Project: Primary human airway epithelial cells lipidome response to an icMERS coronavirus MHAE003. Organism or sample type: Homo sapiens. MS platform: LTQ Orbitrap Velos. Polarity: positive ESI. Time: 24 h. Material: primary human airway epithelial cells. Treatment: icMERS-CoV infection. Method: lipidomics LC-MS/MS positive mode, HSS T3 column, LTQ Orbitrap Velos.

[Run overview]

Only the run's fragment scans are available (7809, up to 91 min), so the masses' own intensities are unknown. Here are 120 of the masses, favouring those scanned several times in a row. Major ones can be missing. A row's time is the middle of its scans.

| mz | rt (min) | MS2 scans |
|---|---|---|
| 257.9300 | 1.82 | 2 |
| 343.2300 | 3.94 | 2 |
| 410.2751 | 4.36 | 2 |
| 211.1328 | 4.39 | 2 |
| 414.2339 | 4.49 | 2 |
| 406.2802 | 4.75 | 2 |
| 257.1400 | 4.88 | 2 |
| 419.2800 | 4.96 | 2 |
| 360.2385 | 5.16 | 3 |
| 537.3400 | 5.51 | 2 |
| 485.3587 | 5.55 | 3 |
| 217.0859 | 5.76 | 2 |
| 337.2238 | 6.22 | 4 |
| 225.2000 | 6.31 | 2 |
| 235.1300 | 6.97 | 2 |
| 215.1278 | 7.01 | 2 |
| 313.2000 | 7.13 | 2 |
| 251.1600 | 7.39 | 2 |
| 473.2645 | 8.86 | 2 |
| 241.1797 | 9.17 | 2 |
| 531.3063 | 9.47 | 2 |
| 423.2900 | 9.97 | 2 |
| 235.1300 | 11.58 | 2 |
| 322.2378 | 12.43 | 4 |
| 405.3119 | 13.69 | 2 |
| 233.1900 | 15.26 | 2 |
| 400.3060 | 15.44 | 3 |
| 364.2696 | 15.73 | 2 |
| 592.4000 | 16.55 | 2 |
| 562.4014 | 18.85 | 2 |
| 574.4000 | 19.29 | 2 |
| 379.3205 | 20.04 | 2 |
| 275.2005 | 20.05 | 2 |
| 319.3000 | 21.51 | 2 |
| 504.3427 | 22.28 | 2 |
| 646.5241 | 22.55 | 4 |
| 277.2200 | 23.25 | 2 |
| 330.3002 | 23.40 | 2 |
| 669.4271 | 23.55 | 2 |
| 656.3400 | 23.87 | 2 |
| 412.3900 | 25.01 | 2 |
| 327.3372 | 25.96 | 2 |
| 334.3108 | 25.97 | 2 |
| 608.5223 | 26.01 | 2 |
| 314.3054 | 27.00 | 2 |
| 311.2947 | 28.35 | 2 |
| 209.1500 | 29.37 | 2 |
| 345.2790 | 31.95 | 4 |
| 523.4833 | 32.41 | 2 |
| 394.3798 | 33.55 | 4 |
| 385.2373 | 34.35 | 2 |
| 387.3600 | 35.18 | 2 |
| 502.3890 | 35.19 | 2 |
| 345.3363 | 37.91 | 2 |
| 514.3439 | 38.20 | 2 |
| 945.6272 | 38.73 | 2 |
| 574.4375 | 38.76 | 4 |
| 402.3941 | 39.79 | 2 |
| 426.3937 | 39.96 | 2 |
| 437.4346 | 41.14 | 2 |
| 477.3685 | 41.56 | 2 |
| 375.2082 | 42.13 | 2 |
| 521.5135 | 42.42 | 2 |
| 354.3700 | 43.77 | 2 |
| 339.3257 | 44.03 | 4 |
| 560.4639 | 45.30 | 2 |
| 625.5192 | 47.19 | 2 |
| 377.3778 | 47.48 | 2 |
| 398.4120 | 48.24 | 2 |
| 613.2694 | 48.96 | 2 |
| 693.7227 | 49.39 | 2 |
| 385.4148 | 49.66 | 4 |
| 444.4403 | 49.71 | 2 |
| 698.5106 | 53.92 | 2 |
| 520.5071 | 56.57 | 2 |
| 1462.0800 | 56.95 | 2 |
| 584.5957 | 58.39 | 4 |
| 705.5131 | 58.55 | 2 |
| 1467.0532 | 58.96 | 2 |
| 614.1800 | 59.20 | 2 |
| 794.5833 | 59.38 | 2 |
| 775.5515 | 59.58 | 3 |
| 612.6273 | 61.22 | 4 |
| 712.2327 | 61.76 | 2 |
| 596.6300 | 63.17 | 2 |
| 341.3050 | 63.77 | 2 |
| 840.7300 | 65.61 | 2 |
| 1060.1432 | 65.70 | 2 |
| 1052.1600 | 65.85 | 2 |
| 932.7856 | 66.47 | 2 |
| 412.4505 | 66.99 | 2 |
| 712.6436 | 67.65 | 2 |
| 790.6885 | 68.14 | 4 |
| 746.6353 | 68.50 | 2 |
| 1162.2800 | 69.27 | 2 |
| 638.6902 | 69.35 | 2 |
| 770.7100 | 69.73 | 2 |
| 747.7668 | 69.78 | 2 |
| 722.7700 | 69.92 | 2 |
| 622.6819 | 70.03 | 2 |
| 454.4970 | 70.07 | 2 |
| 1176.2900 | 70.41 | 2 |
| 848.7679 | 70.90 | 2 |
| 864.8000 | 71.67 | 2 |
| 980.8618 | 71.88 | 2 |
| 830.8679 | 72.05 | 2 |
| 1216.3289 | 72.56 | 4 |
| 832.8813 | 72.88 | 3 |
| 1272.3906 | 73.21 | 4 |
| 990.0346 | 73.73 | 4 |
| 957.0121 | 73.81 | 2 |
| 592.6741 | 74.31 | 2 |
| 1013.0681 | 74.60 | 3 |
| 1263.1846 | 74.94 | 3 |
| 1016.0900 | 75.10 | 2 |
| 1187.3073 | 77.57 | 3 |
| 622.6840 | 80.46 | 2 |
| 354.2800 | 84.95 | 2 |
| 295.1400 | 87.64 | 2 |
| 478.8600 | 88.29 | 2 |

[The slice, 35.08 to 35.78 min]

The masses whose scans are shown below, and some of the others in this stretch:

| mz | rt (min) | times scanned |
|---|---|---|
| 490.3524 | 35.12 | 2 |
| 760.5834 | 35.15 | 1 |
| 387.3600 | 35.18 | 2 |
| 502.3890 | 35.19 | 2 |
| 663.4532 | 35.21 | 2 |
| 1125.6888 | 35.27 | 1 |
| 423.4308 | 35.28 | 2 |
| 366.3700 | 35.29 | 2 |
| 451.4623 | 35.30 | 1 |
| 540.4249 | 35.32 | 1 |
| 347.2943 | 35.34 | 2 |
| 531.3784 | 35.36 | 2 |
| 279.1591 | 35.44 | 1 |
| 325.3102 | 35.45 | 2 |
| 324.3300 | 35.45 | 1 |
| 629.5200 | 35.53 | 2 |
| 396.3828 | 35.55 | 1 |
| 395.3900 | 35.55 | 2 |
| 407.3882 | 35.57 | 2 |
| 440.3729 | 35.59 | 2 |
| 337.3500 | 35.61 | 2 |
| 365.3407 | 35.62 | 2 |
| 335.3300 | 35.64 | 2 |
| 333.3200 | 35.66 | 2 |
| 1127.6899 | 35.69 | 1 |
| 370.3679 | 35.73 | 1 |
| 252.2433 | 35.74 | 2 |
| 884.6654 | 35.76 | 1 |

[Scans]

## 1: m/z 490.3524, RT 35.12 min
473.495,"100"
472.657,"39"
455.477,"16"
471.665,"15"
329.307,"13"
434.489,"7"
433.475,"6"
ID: Tentative composition C29H48NO5+. A better scan would help confirm this. Much of the strong signal is not assigned to this ion.

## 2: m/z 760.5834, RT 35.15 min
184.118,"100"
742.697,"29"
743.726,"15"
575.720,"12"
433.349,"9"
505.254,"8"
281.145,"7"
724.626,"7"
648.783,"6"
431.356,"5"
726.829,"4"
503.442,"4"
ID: Tentative composition C42H83NO8P+. A better scan would help confirm this. Much of the strong signal is not assigned to this ion.

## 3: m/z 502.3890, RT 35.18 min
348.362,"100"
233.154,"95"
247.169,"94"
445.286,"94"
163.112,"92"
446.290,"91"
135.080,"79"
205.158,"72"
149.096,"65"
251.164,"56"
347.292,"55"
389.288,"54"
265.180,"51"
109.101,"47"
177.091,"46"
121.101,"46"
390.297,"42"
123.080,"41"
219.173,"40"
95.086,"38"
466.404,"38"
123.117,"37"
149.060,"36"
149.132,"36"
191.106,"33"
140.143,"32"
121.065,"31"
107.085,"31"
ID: Ranked ion formulas (unconfirmed): C31H52NO4+, score 0.26. Low-mass fragments fit 149.132 C11H17+, 123.117 C9H15+, 121.101 C9H13+, 109.101 C8H13+, 95.086 C7H11+.

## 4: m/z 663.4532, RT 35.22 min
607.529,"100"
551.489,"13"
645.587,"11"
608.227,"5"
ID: The ion is C42H64O4P+. A better scan would help confirm this. Much of the strong signal is not assigned to this ion.

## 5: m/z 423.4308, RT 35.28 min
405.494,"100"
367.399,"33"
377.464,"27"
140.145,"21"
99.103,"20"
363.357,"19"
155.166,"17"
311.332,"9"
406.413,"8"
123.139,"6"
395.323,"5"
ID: Tentative composition C27H55N2O+. A better scan would help confirm this. Much of the strong signal is not assigned to this ion.

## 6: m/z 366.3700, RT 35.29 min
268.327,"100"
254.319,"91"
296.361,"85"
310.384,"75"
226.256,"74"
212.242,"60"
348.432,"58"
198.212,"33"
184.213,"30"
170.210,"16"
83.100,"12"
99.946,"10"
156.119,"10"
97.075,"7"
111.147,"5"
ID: The ion is C24H48NO+. A better scan would help confirm this. Much of the strong signal is not assigned to this ion.

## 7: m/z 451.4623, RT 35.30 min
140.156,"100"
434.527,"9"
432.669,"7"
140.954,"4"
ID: Ranked ion formulas (unconfirmed): C29H59N2O+, score 0.12.

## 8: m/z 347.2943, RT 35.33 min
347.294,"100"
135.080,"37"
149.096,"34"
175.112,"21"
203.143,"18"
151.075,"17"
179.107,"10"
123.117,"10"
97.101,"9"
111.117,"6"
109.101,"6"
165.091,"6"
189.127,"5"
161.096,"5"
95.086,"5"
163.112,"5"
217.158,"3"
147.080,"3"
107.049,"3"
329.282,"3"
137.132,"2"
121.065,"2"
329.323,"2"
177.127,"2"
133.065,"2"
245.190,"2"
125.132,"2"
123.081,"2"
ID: Fragment formulas: 175.112 C12H15O+, 149.096 C10H13O+, 135.080 C9H11O+. The ion is C23H39O2+.

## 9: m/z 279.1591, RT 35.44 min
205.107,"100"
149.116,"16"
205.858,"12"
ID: Tentative composition C16H23O4+. Much of the strong signal is not assigned to this ion.

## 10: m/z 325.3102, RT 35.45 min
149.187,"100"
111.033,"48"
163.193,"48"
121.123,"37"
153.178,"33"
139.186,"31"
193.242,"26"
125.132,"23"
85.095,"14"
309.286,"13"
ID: The ion is C21H41O2+. A better scan would help confirm this. Much of the strong signal is not assigned to this ion.

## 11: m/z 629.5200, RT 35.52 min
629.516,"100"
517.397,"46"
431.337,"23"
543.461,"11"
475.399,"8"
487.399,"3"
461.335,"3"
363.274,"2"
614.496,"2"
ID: Reads as inorganic or metal-containing ion. A better scan would help confirm this.

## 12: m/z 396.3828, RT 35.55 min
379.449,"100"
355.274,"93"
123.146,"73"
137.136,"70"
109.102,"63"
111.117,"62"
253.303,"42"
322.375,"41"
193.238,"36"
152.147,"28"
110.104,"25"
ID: Tentative composition C25H50NO2+. Much of the strong signal is not assigned to this ion.

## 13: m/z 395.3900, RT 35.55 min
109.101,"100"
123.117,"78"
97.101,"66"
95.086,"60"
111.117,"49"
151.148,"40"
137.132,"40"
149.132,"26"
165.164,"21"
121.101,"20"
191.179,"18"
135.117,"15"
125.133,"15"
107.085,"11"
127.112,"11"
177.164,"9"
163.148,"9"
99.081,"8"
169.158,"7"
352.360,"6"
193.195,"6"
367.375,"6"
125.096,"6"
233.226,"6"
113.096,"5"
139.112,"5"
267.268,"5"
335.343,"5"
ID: Peaks explained: 123.117 C9H15+, 109.101 C8H13+. C26H51O2+; most likely C26H50O2 as [M+H]+. No structure assigned.

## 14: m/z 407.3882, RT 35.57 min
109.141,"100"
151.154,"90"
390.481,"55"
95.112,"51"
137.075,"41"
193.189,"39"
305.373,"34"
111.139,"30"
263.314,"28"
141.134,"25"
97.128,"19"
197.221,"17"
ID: The ion is C27H51O2+. A better scan would help confirm this. Much of the strong signal is not assigned to this ion.

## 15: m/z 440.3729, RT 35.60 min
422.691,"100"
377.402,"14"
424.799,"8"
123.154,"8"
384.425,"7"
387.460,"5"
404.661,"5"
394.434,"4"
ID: Tentative composition C26H50NO4+. A better scan would help confirm this. Much of the strong signal is not assigned to this ion.

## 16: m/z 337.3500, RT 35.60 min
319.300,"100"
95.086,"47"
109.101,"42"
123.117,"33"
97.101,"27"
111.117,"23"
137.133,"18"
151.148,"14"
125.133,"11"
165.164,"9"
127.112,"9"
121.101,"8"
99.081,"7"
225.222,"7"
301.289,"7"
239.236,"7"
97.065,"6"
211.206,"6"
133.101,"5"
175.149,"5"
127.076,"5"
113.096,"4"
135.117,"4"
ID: Low-mass fragments fit 123.117 C9H15+, 111.117 C8H15+, 109.101 C8H13+, 97.101 C7H13+, 95.086 C7H11+.

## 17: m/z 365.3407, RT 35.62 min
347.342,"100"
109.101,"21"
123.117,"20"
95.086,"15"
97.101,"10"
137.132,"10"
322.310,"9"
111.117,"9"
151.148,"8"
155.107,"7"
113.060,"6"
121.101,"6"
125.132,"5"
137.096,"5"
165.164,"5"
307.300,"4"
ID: The ion is C24H45O2+. A better scan would help confirm this.

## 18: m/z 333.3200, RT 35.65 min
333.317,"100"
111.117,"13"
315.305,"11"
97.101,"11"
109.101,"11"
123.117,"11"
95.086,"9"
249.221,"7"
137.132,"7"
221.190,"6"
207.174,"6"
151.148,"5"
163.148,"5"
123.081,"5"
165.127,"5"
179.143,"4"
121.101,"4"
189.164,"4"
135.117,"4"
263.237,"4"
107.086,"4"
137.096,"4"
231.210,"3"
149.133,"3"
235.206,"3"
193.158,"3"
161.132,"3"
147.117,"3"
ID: Low-mass fragments fit 123.117 C9H15+, 111.117 C8H15+, 109.101 C8H13+, 97.101 C7H13+, 95.086 C7H11+.

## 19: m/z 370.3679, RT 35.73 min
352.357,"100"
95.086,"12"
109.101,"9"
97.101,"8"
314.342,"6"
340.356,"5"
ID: Fragments: 352.357 C23H46NO+, 109.101 C8H13+, 97.101 C7H13+, 95.086 C7H11+. Tentatively 3-hydroxyoctadecanoyl amylamine, CCCCCCCCCCCCCCCC(O)CC(=O)NCCCCC or a related isomer (C23H47NO2, [M+H]+).

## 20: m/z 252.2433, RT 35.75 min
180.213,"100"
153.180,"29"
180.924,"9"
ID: The ion is C15H30N3+. A better scan would help confirm this. Much of the strong signal is not assigned to this ion.

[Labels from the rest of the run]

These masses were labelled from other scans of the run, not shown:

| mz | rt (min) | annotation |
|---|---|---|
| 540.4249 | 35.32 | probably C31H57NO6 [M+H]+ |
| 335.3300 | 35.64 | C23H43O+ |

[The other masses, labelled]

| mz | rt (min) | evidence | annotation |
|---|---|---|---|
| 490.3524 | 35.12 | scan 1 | tentatively C29H48NO5+ (the spectrum may be mixed) |
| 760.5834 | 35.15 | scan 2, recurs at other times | tentatively C42H83NO8P+ (the spectrum may be mixed) (perhaps background, or a peak's tail) |
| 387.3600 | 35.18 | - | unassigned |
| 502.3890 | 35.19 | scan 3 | unassigned |
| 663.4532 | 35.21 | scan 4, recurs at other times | probably C42H64O4P+ (the spectrum may be mixed) (perhaps background, or a peak's tail) |
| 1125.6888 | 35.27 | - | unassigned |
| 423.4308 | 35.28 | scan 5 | tentatively C27H55N2O+ (the spectrum may be mixed) |
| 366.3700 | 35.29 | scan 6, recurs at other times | probably C24H48NO+ (the spectrum may be mixed) (perhaps background, or a peak's tail) |
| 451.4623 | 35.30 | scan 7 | unassigned |
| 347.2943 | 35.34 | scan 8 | C23H39O2+ |
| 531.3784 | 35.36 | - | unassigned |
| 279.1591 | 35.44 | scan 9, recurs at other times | tentatively C16H23O4+ (the spectrum may be mixed) (perhaps background, or a peak's tail) |
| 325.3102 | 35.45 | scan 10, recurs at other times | probably C21H41O2+ (the spectrum may be mixed) (perhaps background, or a peak's tail) |
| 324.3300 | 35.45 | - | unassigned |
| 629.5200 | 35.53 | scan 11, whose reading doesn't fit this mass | unassigned |
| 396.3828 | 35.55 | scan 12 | tentatively C25H50NO2+ (the spectrum may be mixed) |
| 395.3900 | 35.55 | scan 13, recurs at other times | probably C26H50O2 [M+H]+ (perhaps background, or a peak's tail) |
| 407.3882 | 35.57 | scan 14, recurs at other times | probably C27H51O2+ (the spectrum may be mixed) (perhaps background, or a peak's tail) |
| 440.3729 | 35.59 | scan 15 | tentatively C26H50NO4+ (the spectrum may be mixed) |
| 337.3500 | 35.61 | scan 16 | unassigned |
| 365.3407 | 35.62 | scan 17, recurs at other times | probably C24H45O2+ (perhaps background, or a peak's tail) |
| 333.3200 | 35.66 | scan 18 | unassigned |
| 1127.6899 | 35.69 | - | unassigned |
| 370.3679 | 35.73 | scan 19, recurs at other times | tentatively 3-hydroxyoctadecanoyl amylamine or an isomer, C23H47NO2 [M+H]+ (perhaps background, or a peak's tail) |
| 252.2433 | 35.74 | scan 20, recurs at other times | probably C15H30N3+ (the spectrum may be mixed) (perhaps background, or a peak's tail) |
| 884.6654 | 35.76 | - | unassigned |